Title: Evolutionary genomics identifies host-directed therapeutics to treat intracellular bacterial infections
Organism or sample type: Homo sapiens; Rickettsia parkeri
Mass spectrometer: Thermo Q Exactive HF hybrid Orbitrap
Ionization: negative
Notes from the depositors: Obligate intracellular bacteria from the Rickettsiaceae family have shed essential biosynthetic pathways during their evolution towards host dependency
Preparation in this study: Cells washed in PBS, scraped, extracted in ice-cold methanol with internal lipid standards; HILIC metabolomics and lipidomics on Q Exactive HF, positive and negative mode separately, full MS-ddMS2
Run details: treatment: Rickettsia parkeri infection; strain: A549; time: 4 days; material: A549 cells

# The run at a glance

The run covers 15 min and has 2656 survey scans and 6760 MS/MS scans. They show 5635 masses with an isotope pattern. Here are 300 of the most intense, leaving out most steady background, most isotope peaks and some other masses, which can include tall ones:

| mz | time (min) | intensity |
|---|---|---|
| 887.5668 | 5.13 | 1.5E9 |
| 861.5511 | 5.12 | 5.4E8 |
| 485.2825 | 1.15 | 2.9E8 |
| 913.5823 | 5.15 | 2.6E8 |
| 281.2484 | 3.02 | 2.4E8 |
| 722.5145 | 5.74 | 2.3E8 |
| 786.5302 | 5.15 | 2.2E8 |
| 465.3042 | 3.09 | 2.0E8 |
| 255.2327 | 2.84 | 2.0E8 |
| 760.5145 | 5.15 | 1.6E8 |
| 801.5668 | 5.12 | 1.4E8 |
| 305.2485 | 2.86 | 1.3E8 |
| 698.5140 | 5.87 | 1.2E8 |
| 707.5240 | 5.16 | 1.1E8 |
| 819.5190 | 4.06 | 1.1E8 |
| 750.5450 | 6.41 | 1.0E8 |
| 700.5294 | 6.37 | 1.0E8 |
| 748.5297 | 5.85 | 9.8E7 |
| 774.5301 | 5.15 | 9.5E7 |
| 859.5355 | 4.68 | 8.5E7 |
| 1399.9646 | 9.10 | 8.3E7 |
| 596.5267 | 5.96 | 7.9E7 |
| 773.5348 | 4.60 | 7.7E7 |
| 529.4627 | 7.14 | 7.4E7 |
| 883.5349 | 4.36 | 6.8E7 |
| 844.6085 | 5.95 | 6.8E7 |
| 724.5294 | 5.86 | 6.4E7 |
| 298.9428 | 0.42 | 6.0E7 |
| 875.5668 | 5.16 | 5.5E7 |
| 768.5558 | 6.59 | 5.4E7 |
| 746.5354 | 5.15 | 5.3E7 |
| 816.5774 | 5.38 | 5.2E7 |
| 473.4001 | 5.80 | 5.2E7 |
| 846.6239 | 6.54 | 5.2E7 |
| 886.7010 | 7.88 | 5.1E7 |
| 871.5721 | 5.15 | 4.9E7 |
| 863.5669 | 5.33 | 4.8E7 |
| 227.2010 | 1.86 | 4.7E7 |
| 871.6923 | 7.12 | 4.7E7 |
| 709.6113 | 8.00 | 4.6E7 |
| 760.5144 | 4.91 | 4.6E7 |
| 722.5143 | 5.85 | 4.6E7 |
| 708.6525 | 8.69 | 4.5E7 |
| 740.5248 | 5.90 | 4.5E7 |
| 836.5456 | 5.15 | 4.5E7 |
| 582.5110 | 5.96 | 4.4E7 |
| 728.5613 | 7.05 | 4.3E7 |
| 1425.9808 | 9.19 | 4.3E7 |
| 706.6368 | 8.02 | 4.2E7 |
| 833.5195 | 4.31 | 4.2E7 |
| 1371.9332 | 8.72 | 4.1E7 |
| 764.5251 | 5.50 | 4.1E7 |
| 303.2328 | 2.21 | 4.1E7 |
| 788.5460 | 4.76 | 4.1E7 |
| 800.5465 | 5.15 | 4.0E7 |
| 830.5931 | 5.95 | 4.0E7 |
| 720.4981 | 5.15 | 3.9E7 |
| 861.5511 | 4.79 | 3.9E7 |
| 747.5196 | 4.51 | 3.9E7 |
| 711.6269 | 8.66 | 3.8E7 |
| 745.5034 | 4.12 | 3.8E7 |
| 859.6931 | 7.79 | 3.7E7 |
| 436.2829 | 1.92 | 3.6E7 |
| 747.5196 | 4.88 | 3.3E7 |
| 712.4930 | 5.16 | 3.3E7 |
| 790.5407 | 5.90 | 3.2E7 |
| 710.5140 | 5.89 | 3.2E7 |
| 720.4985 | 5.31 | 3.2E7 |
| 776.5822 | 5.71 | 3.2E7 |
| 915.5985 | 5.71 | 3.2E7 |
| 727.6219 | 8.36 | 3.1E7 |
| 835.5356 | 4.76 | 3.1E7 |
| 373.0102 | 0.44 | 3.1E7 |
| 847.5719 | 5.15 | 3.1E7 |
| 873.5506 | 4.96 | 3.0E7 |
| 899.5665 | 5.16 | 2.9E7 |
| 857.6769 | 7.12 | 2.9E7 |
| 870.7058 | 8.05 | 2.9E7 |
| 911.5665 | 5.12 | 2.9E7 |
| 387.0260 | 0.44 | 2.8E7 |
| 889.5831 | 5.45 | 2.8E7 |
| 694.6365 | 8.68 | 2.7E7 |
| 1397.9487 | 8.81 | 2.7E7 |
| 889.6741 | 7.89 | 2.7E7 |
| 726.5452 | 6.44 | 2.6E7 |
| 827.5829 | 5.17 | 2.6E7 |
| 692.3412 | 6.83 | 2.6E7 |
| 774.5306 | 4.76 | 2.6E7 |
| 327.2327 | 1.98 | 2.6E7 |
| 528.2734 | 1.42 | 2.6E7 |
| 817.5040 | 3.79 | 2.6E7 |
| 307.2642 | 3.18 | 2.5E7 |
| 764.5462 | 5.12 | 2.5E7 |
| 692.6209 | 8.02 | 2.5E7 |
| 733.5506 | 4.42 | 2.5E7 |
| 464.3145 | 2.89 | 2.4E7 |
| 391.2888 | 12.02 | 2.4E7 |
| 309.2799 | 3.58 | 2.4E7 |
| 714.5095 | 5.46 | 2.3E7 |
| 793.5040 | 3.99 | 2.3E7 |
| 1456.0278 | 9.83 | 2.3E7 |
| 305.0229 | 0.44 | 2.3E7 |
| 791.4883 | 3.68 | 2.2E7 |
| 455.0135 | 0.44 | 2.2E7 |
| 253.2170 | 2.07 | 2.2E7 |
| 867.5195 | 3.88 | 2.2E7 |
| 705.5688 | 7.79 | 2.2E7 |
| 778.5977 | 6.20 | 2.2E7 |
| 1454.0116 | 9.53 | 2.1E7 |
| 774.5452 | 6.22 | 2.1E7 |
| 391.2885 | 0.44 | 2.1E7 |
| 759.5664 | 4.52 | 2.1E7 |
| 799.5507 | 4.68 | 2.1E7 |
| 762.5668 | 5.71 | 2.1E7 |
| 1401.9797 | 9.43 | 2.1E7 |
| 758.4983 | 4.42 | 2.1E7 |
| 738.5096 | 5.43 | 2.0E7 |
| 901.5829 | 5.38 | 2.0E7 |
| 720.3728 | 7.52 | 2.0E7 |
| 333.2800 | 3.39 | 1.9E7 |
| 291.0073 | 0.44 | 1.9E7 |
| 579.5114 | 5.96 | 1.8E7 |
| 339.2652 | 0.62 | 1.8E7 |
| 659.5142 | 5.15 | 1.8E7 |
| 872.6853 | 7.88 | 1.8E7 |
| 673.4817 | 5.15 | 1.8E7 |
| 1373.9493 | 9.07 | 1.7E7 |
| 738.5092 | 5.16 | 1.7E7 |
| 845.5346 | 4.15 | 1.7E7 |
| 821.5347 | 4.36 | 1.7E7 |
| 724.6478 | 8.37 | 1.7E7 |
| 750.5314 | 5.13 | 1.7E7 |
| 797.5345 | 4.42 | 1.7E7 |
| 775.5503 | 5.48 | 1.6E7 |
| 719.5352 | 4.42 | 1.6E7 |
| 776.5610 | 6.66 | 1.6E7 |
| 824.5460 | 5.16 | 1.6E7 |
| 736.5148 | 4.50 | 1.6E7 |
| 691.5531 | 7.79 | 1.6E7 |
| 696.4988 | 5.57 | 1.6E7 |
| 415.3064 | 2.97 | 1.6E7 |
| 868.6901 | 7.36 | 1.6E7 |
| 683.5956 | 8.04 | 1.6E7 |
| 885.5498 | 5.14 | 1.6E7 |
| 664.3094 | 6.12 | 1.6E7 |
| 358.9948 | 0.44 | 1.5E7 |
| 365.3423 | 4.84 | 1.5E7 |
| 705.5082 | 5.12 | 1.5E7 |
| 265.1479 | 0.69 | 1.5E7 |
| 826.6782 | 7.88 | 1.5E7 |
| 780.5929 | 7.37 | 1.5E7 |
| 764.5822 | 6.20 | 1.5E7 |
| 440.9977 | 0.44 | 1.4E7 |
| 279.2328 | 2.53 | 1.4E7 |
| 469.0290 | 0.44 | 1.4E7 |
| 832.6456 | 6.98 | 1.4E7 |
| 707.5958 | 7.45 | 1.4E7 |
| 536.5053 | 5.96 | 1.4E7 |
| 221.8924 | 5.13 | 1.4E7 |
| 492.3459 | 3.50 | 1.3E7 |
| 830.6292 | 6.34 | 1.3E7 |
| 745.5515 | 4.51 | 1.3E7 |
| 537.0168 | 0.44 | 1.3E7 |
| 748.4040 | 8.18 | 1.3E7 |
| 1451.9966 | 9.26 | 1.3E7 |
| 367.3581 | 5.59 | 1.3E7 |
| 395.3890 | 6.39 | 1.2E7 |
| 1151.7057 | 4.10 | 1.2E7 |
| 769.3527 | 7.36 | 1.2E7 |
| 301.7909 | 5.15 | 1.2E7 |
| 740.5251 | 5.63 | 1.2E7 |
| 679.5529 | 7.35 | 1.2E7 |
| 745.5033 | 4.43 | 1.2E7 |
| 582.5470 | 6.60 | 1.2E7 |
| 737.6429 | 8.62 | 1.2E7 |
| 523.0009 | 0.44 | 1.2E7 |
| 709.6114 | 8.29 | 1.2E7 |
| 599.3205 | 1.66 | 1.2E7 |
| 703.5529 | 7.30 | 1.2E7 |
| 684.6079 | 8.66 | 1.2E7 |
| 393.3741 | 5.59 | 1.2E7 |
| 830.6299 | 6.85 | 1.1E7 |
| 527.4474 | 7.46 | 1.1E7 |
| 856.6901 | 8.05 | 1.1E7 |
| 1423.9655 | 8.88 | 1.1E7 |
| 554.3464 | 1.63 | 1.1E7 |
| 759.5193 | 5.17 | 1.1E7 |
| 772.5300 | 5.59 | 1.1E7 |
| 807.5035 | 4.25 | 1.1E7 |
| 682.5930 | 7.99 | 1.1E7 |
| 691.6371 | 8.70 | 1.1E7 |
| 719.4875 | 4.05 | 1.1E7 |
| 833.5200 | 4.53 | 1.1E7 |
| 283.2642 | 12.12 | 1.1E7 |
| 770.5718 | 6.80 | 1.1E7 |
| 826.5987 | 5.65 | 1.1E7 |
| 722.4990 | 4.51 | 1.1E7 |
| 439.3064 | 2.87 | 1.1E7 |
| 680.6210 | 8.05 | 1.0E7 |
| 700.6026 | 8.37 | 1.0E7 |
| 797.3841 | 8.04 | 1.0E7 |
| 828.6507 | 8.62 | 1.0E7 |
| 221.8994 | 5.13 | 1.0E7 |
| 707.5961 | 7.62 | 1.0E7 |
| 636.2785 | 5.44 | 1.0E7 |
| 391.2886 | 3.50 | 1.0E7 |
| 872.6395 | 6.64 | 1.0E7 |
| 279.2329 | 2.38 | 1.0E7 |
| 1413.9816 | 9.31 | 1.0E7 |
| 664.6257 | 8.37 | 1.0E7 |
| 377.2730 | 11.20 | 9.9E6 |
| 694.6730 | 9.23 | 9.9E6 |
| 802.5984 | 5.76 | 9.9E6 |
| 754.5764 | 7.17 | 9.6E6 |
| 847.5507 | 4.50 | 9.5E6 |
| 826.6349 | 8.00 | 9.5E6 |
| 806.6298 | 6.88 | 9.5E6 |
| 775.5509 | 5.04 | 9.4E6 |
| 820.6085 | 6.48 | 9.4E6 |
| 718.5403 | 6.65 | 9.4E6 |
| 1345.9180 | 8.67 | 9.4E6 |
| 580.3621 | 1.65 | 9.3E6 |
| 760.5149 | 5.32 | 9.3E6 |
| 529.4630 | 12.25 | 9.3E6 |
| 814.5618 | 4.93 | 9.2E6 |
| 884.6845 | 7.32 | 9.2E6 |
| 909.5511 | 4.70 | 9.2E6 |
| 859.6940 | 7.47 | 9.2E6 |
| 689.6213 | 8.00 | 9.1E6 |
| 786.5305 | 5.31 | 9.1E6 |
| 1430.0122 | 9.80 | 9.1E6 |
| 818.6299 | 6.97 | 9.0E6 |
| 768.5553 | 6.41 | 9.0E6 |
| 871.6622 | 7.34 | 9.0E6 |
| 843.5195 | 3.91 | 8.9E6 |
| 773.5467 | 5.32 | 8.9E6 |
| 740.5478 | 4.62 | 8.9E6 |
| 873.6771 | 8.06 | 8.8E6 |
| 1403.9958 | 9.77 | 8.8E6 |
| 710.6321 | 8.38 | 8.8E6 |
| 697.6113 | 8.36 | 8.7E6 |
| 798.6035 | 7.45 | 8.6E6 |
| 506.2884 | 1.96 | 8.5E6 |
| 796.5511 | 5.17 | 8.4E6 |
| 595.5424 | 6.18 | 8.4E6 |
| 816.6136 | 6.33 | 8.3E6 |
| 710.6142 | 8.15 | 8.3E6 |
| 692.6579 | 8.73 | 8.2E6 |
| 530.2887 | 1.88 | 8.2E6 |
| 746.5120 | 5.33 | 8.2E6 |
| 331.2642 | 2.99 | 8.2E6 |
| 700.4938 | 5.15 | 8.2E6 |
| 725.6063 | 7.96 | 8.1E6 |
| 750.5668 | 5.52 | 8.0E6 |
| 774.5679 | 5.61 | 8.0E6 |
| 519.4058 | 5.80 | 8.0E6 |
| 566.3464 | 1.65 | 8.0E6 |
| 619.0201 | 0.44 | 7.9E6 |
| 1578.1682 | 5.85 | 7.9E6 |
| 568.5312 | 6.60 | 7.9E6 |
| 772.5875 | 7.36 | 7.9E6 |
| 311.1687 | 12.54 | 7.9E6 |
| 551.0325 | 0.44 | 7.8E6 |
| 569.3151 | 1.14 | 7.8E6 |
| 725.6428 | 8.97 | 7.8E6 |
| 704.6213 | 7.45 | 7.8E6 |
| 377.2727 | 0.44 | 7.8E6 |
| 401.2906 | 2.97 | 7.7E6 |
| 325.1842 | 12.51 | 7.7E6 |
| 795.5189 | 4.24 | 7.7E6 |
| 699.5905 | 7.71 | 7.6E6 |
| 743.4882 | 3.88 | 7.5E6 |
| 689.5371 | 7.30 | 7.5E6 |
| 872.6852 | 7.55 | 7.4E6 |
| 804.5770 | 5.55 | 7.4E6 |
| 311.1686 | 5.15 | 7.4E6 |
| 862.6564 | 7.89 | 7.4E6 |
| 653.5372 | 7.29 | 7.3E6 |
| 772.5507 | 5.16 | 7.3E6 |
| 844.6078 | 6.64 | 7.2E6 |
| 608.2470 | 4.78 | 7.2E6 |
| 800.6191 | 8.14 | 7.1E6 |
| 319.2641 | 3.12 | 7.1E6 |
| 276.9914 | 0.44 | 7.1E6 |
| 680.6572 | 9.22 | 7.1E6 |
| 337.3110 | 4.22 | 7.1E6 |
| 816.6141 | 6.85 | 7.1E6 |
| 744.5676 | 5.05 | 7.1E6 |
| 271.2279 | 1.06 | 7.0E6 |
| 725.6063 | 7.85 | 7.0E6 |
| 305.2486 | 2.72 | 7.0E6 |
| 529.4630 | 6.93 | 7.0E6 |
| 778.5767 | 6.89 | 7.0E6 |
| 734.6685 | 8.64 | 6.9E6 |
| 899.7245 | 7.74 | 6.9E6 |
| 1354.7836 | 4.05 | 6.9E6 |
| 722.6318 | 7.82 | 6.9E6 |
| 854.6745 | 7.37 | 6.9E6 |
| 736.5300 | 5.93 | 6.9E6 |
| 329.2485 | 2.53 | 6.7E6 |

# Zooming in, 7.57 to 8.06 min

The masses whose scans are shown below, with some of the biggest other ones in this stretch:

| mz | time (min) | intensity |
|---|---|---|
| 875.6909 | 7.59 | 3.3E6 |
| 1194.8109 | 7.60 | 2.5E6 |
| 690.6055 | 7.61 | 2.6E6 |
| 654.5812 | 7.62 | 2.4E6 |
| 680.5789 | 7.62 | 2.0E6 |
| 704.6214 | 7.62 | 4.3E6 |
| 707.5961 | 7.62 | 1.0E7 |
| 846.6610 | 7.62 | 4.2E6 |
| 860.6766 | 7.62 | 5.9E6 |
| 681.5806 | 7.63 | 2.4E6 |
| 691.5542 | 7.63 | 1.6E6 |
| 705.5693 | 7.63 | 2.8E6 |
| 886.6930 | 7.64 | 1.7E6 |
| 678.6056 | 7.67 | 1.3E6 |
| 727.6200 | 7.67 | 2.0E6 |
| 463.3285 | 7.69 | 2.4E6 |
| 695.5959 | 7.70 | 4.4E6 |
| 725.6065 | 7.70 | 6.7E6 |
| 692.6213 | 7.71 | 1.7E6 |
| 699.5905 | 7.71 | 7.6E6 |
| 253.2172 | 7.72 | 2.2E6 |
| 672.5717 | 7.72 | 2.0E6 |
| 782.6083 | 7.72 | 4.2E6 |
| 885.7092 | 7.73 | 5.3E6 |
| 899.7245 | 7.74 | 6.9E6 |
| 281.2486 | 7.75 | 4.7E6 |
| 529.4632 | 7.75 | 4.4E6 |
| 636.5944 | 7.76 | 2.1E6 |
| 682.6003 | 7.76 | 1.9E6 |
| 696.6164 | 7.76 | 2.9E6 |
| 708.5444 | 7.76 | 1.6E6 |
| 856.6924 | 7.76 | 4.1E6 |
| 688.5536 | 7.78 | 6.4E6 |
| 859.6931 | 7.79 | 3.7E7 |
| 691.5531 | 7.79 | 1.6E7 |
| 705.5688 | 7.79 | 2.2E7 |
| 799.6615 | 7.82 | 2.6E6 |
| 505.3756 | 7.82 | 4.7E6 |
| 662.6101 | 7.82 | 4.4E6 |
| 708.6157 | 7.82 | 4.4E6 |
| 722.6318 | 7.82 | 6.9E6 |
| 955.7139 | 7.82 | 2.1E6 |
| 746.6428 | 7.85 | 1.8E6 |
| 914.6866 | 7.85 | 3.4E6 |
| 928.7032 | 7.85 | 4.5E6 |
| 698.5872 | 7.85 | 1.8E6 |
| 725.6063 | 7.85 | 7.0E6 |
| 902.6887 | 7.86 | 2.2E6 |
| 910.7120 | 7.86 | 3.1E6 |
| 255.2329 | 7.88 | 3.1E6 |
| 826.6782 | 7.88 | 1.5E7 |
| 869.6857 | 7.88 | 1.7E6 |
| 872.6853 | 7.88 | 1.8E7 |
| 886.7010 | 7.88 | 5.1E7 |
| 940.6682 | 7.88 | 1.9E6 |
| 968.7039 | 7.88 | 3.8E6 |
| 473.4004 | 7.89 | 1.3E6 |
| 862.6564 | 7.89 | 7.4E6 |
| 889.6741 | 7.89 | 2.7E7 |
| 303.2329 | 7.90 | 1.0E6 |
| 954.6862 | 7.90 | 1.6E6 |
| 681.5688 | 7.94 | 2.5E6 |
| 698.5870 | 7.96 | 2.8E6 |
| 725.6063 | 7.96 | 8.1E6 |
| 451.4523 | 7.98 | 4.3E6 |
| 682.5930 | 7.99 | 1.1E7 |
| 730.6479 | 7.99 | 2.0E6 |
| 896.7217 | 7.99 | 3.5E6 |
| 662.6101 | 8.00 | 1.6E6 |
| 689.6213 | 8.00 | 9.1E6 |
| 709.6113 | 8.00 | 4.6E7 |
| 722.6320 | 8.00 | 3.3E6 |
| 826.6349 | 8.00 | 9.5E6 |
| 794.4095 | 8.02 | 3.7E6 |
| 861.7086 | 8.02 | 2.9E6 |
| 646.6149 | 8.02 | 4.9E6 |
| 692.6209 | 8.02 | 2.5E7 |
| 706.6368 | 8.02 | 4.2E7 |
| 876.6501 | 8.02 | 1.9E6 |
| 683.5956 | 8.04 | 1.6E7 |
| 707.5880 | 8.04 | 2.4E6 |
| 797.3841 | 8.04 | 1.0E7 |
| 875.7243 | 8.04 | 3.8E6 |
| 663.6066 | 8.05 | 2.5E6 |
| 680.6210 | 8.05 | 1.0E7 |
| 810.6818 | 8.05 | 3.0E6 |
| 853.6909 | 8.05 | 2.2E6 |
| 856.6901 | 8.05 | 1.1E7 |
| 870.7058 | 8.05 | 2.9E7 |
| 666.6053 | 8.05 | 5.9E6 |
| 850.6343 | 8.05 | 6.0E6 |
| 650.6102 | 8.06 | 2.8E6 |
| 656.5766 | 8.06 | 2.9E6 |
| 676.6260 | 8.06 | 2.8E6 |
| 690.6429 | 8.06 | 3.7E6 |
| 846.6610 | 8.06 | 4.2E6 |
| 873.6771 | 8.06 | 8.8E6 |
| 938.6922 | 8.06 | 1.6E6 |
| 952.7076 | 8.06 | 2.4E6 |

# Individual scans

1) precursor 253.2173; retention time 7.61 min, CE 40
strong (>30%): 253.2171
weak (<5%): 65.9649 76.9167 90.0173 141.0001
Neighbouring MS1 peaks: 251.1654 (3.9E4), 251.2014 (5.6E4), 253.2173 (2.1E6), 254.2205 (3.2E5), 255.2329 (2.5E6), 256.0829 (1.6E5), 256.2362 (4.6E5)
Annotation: Ion formula probably C16H29O2-.

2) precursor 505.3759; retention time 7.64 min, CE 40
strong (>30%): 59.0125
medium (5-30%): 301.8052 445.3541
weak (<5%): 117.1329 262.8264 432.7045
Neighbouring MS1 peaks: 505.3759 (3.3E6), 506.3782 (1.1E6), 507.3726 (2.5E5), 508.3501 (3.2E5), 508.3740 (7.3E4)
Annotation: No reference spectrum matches. Formula candidates: C28H49N4O4- 0.17.

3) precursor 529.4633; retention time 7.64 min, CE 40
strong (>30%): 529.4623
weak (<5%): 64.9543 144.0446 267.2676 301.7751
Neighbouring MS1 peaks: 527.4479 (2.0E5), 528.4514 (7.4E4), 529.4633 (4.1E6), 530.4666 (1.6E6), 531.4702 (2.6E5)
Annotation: Ion formula probably C35H61O3-. This scan alone may not settle the call.

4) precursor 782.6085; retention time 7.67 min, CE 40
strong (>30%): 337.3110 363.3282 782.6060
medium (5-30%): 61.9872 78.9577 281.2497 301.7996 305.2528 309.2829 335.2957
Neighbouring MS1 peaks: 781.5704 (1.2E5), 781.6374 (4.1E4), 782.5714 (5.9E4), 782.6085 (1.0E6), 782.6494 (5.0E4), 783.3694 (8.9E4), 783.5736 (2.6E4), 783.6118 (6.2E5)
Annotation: Ion formula C45H85NO7P-; adduct and structure open. This scan alone may not settle the call.

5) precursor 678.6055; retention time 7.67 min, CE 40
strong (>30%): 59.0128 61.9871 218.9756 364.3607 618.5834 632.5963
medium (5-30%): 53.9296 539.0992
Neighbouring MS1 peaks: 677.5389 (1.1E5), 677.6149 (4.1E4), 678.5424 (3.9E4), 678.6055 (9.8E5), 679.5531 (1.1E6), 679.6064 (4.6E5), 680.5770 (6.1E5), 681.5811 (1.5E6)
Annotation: Ion formula C42H80NO5-; adduct and structure open.
Fragment ions: 59.0128 = C2H3O2-; 618.5834 = C40H76NO3- (loss of C2H4O2); 632.5963 = C41H78NO3- (loss of CH2O2)

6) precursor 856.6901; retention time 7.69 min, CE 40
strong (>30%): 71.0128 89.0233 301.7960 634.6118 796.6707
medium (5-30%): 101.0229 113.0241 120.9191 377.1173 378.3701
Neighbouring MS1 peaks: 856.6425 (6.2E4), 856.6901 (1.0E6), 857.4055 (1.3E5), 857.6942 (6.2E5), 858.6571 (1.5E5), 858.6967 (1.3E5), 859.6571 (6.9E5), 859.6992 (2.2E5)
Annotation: Ion formula C49H94NO10-; adduct and structure open.

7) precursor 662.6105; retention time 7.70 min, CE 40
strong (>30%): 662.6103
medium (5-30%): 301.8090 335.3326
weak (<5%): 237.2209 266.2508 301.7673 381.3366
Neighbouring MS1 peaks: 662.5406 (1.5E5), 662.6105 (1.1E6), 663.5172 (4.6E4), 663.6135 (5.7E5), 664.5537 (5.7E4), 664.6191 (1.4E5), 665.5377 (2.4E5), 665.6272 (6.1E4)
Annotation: Ion formula C42H80NO4-; adduct and structure open.

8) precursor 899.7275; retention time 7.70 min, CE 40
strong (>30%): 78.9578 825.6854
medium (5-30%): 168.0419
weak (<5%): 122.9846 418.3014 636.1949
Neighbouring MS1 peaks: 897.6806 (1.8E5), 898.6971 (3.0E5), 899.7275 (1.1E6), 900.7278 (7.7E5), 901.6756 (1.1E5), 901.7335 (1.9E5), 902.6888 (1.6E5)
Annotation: Ion formula C51H100N2O8P-; adduct and structure open.

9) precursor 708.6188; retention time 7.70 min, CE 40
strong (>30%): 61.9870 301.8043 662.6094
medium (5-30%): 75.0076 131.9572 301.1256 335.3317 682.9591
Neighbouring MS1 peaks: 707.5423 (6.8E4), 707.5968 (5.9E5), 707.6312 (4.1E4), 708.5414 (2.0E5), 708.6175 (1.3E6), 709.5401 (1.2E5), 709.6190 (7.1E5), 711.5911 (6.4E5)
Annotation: Appears at about the same time as scan 7, and the two masses fit one molecule, C42H81NO4, as [M-H]- there and [M+HCOO]- here. So this ion is probably C43H82NO6-.

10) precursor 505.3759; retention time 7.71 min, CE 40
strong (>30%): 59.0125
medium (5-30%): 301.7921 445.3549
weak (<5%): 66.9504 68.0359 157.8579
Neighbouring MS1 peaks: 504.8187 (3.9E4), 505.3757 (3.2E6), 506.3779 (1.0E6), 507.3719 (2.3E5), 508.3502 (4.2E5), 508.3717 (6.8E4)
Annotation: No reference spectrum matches. Formula candidates: C28H49N4O4- 0.17.

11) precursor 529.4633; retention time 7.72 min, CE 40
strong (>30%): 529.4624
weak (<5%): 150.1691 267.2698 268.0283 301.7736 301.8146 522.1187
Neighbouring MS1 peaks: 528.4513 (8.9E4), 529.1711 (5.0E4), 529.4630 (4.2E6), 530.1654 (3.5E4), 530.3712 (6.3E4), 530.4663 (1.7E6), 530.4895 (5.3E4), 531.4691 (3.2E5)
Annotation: Ion formula probably C35H61O3-.

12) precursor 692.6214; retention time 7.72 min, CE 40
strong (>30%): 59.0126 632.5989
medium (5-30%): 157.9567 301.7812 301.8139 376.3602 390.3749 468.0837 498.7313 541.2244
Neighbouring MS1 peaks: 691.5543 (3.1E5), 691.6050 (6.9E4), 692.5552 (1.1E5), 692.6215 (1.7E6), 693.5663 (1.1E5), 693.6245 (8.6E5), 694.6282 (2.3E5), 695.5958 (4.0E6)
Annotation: Ion formula C43H82NO5-; adduct and structure open. This scan alone may not settle the call.
Fragment ions: 632.5989 = C41H78NO3- (loss of C2H4O2)

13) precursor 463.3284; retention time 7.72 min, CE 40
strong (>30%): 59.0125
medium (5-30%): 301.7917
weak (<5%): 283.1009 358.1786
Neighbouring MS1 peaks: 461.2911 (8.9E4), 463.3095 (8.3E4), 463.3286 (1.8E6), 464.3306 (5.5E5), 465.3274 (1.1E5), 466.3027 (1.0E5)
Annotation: Ion formula probably C24H47O8-.

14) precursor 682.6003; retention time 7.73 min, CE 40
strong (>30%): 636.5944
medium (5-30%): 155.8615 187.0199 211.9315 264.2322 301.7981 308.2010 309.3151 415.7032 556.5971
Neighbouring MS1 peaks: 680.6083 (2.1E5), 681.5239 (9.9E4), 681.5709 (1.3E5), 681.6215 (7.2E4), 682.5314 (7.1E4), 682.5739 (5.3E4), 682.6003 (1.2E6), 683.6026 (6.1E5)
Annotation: Ion formula C41H80NO6-; adduct and structure open.
Fragment ions: 264.2322 = C17H30NO-; 309.3151 = C21H41O-; 636.5944 = C40H78NO4- (loss of CH2O2)

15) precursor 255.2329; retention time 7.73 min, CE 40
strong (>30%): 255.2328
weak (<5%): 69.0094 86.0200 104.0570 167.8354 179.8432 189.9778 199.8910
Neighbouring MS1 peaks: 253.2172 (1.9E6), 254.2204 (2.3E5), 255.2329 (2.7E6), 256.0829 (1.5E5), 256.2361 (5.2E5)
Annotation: Ion formula probably C16H31O2-. This scan alone may not settle the call.

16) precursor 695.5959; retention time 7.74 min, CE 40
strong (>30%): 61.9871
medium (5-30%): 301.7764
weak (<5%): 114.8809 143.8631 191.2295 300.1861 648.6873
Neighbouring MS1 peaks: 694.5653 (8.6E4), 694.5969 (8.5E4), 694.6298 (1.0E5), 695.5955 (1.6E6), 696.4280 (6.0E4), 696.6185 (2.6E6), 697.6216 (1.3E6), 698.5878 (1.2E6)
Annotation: Reads as inorganic or metal-containing ion.

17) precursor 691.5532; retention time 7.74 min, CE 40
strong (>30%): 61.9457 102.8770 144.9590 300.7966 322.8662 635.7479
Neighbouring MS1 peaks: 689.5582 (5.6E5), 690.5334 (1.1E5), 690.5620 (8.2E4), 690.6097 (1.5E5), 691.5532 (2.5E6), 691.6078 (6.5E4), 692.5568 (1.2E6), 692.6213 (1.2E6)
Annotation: Reads as inorganic or metal-containing ion.

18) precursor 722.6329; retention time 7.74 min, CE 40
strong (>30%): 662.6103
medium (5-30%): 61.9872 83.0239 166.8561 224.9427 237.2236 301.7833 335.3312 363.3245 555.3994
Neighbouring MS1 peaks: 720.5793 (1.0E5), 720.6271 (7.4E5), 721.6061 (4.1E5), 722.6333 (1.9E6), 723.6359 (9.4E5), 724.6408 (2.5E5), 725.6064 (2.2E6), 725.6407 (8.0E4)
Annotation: Elutes with scan 7, and together they fit one molecule, C42H81NO4, as [M-H]- there and [M+CH3COO]- here. Without that clue: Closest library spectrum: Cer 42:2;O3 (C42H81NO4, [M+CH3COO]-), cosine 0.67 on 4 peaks; too weak to name it. Formula: undetermined. Precursor loses C2H4O2 to 662.6103.

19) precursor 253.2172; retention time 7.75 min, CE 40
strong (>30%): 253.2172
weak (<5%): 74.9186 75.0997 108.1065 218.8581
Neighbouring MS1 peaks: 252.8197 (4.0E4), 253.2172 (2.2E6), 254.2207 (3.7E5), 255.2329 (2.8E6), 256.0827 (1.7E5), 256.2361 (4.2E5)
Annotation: Ion formula probably C16H29O2-. Possibly formed in the source.

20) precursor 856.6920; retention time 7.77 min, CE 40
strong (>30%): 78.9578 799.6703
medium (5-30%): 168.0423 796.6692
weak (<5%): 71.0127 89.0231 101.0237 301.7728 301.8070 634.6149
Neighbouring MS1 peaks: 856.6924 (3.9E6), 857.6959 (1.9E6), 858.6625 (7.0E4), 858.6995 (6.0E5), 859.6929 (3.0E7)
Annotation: Ion formula C49H94NO10-; adduct and structure open. This scan alone may not settle the call. Some main peaks are unassigned, so the spectrum may be mixed.

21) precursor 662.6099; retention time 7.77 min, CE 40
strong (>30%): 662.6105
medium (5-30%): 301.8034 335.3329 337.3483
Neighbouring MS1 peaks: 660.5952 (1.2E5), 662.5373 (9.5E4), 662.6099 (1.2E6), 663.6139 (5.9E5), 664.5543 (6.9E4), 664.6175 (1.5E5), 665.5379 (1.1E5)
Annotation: Ion formula probably C42H80NO4-.

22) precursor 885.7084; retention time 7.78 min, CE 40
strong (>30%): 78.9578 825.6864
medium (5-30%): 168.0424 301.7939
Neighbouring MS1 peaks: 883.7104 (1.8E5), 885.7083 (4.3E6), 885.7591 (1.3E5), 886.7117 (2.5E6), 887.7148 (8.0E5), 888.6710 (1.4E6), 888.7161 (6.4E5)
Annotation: [M+HCOO]- of SM 44:2;O2, C49H97N2O6P (rule-based lipid annotation).
Fragment ions: 168.0424 = C4H11NO4P-; 825.6864 = C48H94N2O6P- (loss of C2H4O2)

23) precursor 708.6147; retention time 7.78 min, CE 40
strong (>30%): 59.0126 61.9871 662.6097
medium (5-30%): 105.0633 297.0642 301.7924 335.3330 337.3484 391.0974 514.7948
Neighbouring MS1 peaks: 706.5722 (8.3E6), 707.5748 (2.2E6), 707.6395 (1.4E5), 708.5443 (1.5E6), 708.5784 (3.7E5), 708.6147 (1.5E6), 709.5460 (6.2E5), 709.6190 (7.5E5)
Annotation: Appears at about the same time as scan 7, and together they fit one molecule, C42H81NO4, as [M-H]- there and [M+HCOO]- here. The ion is then C43H82NO6-.

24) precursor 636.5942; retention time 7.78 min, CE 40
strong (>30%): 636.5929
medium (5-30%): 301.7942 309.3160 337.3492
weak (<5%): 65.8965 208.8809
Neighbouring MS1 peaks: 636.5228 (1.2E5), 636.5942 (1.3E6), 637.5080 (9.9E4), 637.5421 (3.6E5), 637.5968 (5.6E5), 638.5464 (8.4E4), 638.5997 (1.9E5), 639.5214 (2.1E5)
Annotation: Appears at about the same time as scan 14, and the two masses fit one molecule, C40H79NO4, as [M+HCOO]- there and [M-H]- here. Likely the lipid Cer 40:1;O3 (C40H79NO4, [M-H]-).

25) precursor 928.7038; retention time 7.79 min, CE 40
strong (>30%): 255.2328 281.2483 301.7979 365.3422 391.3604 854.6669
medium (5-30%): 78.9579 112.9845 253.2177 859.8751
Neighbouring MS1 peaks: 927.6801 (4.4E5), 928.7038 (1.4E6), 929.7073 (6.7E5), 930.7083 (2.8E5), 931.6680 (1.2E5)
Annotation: Lipid: PC 18:1_24:1 (C50H96NO8P, [M+CH3COO]-).
Fragment ions: 78.9579 = O3P-; 253.2177 = C16H29O2-; 255.2328 = C16H31O2-; 281.2483 = C18H33O2-; 365.3422 = C24H45O2-

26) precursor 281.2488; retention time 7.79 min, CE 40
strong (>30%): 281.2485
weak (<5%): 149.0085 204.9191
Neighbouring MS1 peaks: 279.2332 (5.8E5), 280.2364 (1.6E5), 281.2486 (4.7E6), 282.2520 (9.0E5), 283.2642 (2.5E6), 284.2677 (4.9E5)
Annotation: Ion formula probably C18H33O2-. This scan alone may not settle the call.

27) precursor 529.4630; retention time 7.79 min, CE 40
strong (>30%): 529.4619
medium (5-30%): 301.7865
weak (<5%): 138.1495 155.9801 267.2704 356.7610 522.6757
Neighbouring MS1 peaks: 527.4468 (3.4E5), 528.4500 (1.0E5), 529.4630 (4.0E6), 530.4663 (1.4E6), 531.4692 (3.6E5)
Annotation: Ion formula probably C35H61O3-. This scan alone may not settle the call.

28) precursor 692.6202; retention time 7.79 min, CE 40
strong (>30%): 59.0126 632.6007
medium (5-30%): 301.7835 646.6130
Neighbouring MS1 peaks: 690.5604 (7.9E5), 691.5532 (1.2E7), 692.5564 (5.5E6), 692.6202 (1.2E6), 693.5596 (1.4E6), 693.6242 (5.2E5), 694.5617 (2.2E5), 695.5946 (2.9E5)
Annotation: Ion formula C43H82NO5-; adduct and structure open. The spectrum may be mixed.

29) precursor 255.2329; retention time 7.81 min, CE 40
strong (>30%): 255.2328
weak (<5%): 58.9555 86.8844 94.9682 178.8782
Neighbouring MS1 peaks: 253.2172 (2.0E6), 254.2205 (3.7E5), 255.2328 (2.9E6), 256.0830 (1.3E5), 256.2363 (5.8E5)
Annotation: Ion formula probably C16H31O2-. Possibly formed in the source.

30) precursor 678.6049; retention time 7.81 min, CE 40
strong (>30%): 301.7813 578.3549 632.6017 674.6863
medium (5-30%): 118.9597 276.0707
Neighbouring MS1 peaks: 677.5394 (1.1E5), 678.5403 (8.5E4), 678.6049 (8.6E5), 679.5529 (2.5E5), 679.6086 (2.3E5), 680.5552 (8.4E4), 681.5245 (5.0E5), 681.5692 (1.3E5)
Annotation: Ion formula probably C42H80NO5-. Some main peaks are unassigned, so the spectrum may be mixed.

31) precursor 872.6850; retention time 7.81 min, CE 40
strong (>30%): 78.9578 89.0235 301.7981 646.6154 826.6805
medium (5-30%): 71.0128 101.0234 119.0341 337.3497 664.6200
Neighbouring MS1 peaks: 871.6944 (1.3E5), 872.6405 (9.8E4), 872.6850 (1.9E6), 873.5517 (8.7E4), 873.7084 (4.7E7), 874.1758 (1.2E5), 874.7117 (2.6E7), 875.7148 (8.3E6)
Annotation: Ion formula C49H94NO11-; adduct and structure open.

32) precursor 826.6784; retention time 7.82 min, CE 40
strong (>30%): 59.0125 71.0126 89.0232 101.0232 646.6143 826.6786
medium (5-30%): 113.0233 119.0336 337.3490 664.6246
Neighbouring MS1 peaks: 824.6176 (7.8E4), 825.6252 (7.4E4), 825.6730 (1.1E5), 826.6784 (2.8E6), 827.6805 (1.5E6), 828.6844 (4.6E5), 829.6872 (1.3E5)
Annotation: Comes out with scan 31, and the two masses fit one molecule, C48H93NO9, as [M+HCOO]- there and [M-H]- here. The ion is then C48H92NO9-.

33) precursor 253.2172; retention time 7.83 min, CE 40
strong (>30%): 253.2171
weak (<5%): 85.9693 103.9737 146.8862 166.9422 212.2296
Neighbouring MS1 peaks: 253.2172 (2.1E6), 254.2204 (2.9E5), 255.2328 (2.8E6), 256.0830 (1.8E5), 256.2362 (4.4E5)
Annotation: Ion formula probably C16H29O2-. Possibly formed in the source.

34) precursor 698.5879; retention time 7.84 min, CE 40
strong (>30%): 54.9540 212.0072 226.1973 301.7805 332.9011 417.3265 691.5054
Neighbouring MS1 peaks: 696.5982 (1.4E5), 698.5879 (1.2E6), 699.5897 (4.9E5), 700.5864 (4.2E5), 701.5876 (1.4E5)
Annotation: Ion formula C42H81ClNO4-; adduct and structure open. This ion alone may not settle the call. Some main peaks are unassigned, so the spectrum may be mixed.

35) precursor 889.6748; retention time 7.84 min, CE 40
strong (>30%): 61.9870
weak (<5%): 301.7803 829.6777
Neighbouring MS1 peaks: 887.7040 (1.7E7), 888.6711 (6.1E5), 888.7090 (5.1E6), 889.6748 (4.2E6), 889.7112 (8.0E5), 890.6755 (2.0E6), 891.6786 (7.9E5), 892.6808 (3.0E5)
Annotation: Appears at about the same time as scan 31, and the two masses fit one molecule, C48H93NO9, as [M+HCOO]- there and [M+NO3]- here. From this scan alone: Ion formula C49H95NO10P-; adduct and structure open. What was isolated is the M+1 isotope of that ion.

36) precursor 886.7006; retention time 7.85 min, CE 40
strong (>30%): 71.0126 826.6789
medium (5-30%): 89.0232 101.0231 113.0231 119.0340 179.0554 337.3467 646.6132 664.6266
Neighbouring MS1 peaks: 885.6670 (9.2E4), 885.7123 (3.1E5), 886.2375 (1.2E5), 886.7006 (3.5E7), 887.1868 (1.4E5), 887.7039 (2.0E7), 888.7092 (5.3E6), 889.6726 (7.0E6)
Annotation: Comes out with scan 31, and the two masses fit one molecule, C48H93NO9, as [M+HCOO]- there and [M+CH3COO]- here. [M+CH3COO]- of HexCer 42:1;O3, C48H93NO9.
Fragment ions: 119.0340 = C4H7O4-; 179.0554 = C6H11O6-; 337.3467 = C23H45O-; 646.6132 = C42H80NO3-; 826.6789 = C48H92NO9- (loss of C2H4O2)

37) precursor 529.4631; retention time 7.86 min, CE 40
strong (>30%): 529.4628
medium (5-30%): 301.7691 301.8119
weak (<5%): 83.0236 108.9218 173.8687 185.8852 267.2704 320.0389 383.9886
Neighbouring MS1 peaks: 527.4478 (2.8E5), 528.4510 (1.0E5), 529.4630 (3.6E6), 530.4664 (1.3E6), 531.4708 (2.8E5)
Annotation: Ion formula probably C35H61O3-. This scan alone may not settle the call.

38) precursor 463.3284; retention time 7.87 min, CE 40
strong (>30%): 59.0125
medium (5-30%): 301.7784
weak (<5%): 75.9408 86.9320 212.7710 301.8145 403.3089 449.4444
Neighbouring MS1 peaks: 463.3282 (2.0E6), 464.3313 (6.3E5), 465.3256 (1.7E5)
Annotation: Ion formula probably C24H47O8-. This scan alone may not settle the call.

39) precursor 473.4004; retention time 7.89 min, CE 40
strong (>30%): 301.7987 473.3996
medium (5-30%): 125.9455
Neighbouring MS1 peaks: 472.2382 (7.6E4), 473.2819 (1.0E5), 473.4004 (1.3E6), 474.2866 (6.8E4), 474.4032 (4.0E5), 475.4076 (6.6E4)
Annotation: Ion formula probably C31H53O3-. This scan alone may not settle the call.

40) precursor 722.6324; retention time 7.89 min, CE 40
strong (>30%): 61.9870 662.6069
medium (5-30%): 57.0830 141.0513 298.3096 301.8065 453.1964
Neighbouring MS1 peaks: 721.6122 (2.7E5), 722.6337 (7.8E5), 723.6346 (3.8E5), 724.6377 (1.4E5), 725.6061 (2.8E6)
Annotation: Comes out with scan 7, and the two masses fit one molecule, C42H81NO4, as [M-H]- there and [M+CH3COO]- here. So this ion is probably C44H84NO6-.

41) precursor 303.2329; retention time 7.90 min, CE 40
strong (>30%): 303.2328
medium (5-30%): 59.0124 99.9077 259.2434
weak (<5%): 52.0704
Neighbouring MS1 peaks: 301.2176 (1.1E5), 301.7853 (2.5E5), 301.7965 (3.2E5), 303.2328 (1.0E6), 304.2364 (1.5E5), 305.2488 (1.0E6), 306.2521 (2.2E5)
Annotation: Ion formula C20H31O2-; adduct and structure open. This scan alone may not settle the call.

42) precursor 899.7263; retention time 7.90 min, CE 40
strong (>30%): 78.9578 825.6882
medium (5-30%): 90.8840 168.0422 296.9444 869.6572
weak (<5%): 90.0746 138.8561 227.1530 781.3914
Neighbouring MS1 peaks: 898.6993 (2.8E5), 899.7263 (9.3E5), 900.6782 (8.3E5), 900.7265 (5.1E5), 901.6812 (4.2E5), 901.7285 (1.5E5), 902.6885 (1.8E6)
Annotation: Comes out with scan 22, and the two masses fit one molecule, C49H97N2O6P, as [M+HCOO]- there and [M+CH3COO]- here. That would make the ion C51H100N2O8P-.

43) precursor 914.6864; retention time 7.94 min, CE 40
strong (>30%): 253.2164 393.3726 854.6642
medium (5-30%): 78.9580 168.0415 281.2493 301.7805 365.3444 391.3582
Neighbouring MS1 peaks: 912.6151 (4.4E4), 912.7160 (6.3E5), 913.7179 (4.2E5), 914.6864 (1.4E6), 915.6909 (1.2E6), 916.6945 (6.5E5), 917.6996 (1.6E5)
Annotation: Elutes with scan 25, and the two masses fit one molecule, C50H96NO8P, as [M+CH3COO]- there and [M+HCOO]- here. Lipid: PC 16:1_26:1 (C50H96NO8P, [M+HCOO]-). Chain lengths come from the fragments; sn-positions and double-bond positions are open.
Fragment ions: 78.9580 = O3P-; 253.2164 = C16H29O2-; 391.3582 = C26H47O2-; 393.3726 = C26H49O2-; 854.6642 = C49H93NO8P- (loss of C2H4O2)

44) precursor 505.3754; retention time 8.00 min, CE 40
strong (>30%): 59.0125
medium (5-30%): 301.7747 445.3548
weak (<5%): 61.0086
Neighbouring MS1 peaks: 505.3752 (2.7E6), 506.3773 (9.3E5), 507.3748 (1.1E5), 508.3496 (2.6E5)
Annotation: Ion formula probably C27H53O8-. This scan alone may not settle the call.

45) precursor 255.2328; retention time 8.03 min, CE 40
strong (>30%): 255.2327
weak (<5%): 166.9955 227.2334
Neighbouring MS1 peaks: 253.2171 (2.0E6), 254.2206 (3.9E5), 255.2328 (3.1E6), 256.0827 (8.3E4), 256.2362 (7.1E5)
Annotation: Ion formula probably C16H31O2-. This scan alone may not settle the call.

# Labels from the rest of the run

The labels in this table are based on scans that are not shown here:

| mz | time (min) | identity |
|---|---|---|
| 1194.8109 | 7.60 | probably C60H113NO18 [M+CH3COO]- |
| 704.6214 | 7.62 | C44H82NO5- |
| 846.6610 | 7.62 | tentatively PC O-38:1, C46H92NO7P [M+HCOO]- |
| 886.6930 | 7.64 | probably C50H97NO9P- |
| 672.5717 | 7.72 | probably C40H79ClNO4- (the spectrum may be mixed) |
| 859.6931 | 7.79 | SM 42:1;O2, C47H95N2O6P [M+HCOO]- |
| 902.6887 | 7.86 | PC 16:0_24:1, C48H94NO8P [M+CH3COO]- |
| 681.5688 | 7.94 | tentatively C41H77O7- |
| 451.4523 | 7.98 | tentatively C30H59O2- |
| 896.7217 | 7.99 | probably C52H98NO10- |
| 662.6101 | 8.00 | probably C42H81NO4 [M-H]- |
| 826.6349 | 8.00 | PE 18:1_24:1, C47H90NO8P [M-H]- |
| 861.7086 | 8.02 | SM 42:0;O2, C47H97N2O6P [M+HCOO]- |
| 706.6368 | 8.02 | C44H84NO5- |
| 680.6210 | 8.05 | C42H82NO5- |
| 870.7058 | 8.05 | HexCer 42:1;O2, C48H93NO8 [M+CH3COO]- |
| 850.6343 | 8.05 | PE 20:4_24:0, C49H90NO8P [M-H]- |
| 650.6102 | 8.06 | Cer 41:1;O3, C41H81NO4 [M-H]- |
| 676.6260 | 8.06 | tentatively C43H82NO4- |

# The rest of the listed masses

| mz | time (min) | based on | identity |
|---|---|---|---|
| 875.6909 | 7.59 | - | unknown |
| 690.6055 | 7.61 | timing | probably [M+HCOO]- of the molecule that gives 704.6214 (C42H79NO3) |
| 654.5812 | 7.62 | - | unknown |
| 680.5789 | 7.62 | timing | probably [M+Cl]- of the molecule that gives 704.6214 (C42H79NO3) |
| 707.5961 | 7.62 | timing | probably [M+NO3]- of the molecule that gives 704.6214 (C42H79NO3) |
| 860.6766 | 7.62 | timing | probably [M+CH3COO]- of the molecule that gives 846.6610 (tentatively PC O-38:1) |
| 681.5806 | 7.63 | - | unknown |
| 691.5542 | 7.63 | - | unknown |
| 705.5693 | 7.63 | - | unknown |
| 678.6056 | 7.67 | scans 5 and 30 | C42H80NO5- |
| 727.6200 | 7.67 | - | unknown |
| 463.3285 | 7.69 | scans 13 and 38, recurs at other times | tentatively C24H47O8- (perhaps background, or a peak's tail) |
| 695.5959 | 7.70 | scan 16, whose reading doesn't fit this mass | unknown |
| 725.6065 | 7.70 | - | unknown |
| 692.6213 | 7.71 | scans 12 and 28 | probably C43H82NO5- |
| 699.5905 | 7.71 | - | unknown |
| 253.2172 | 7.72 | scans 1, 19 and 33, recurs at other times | tentatively C16H29O2- (perhaps background, or a peak's tail) |
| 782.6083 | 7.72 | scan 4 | probably C45H85NO7P- |
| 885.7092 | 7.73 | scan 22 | SM 44:2;O2, C49H97N2O6P [M+HCOO]- |
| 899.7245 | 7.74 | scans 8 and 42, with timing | probably [M+CH3COO]- of the molecule that gives 885.7092 (SM 44:2;O2) |
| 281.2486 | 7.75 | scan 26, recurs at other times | tentatively C18H33O2- (perhaps background, or a peak's tail) |
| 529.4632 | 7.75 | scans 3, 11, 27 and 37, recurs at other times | tentatively C35H61O3- (perhaps background, or a peak's tail) |
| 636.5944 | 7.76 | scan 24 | likely Cer 40:1;O3, C40H79NO4 [M-H]- |
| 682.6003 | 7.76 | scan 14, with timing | probably [M+HCOO]- of the molecule that gives 636.5944 (likely Cer 40:1;O3) |
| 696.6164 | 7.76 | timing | probably [M+CH3COO]- of the molecule that gives 636.5944 (likely Cer 40:1;O3) |
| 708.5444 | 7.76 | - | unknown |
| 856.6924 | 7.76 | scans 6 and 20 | probably C49H94NO10- |
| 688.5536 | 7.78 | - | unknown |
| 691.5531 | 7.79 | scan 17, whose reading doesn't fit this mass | unknown |
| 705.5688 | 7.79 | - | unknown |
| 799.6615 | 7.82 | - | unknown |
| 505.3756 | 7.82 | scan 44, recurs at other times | tentatively C27H53O8- (perhaps background, or a peak's tail) |
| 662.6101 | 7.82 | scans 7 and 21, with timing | probably [M-H]- of the molecule that gives 722.6318 (tentatively C42H81NO4) |
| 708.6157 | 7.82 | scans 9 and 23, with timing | probably [M+HCOO]- of the molecule that gives 722.6318 (tentatively C42H81NO4) |
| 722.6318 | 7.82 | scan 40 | tentatively C44H84NO6-, which with 662.6101 and 708.6157 fits [M+CH3COO]- of C42H81NO4 |
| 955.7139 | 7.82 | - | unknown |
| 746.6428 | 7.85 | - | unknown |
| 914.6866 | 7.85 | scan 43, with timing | probably [M+HCOO]- of the molecule that gives 928.7032 (PC 18:1_24:1) |
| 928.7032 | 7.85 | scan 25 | PC 18:1_24:1, C50H96NO8P [M+CH3COO]- |
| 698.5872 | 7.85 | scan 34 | probably C42H81ClNO4- (the spectrum may be mixed) |
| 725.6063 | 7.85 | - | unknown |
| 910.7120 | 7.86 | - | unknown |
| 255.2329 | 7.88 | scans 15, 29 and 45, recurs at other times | tentatively C16H31O2- (perhaps background, or a peak's tail) |
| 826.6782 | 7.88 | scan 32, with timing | probably [M-H]- of the molecule that gives 886.7010 (HexCer 42:1;O3) |
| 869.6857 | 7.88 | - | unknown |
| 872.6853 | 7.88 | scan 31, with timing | probably [M+HCOO]- of the molecule that gives 886.7010 (HexCer 42:1;O3) |
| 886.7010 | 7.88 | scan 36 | HexCer 42:1;O3, C48H93NO9 [M+CH3COO]- |
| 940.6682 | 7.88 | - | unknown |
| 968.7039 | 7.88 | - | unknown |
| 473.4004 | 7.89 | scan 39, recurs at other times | tentatively C31H53O3- (perhaps background, or a peak's tail) |
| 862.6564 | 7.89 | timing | probably [M+Cl]- of the molecule that gives 886.7010 (HexCer 42:1;O3) |
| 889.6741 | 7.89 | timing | probably [M+NO3]- of the molecule that gives 886.7010 (HexCer 42:1;O3) |
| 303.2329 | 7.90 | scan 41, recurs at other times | probably C20H31O2- (perhaps background, or a peak's tail) |
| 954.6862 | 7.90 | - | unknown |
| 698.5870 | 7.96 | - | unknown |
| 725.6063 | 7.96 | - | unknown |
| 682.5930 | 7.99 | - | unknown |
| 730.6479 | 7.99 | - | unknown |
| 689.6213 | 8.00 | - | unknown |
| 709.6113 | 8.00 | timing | probably [M+NO3]- of the molecule that gives 706.6368 (C42H81NO3) |
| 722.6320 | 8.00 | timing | probably [M+CH3COO]- of the molecule that gives 662.6101 (C42H81NO4) |
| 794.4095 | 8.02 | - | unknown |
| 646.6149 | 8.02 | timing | probably [M-H]- of the molecule that gives 706.6368 (C42H81NO3) |
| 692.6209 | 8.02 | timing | probably [M+HCOO]- of the molecule that gives 706.6368 (C42H81NO3) |
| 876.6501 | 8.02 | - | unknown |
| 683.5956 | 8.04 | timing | probably [M+NO3]- of the molecule that gives 680.6210 (C40H79NO3) |
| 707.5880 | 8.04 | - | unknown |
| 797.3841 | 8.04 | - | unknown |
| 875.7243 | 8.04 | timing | probably [M+CH3COO]- of the molecule that gives 861.7086 (SM 42:0;O2) |
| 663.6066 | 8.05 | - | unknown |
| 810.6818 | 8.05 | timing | probably [M-H]- of the molecule that gives 870.7058 (HexCer 42:1;O2) |
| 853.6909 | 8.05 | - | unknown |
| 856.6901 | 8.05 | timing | probably [M+HCOO]- of the molecule that gives 870.7058 (HexCer 42:1;O2) |
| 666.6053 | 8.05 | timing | probably [M+HCOO]- of the molecule that gives 680.6210 (C40H79NO3) |
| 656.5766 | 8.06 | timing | probably [M+Cl]- of the molecule that gives 680.6210 (C40H79NO3) |
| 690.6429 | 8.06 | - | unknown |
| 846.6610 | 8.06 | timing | probably [M+Cl]- of the molecule that gives 870.7058 (HexCer 42:1;O2) |
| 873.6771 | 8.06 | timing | probably [M+NO3]- of the molecule that gives 870.7058 (HexCer 42:1;O2) |
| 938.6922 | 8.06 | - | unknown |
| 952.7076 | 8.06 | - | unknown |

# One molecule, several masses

- At 7.62 min, 2 masses probably come from one molecule, tentatively PC O-38:1 (C46H92NO7P): 846.6610 [M+HCOO]- and 860.6766 [M+CH3COO]-.
- At 7.62 min, 4 masses probably come from one molecule, C42H79NO3: 704.6214 [M+CH3COO]-, 690.6055 [M+HCOO]-, 680.5789 [M+Cl]- and 707.5961 [M+NO3]-.
- At 7.73 min, 2 masses probably come from one molecule, SM 44:2;O2 (C49H97N2O6P): 885.7092 [M+HCOO]- and 899.7245 [M+CH3COO]-.
- At 7.76 min, 3 masses probably come from one molecule, likely Cer 40:1;O3 (C40H79NO4): 636.5944 [M-H]-, 682.6003 [M+HCOO]- and 696.6164 [M+CH3COO]-.
- At 7.82 min, 3 masses probably come from one molecule, C42H81NO4: 722.6318 [M+CH3COO]-, 662.6101 [M-H]- and 708.6157 [M+HCOO]-.
- At 7.85 min, 2 masses probably come from one molecule, PC 18:1_24:1 (C50H96NO8P): 928.7032 [M+CH3COO]- and 914.6866 [M+HCOO]-.
- At 7.88 min, 5 masses probably come from one molecule, HexCer 42:1;O3 (C48H93NO9): 886.7010 [M+CH3COO]-, 826.6782 [M-H]-, 872.6853 [M+HCOO]-, 862.6564 [M+Cl]- and 889.6741 [M+NO3]-.
- At 8.00 min, 2 masses probably come from one molecule, C42H81NO4: 662.6101 [M-H]- and 722.6320 [M+CH3COO]-.
- At 8.02 min, 2 masses probably come from one molecule, SM 42:0;O2 (C47H97N2O6P): 861.7086 [M+HCOO]- and 875.7243 [M+CH3COO]-.
- At 8.02 min, 4 masses probably come from one molecule, C42H81NO3: 706.6368 [M+CH3COO]-, 646.6149 [M-H]-, 692.6209 [M+HCOO]- and 709.6113 [M+NO3]-.
- At 8.05 min, 5 masses probably come from one molecule, HexCer 42:1;O2 (C48H93NO8): 870.7058 [M+CH3COO]-, 810.6818 [M-H]-, 856.6901 [M+HCOO]-, 846.6610 [M+Cl]- and 873.6771 [M+NO3]-.
- At 8.05 min, 4 masses probably come from one molecule, C40H79NO3: 680.6210 [M+CH3COO]-, 666.6053 [M+HCOO]-, 656.5766 [M+Cl]- and 683.5956 [M+NO3]-.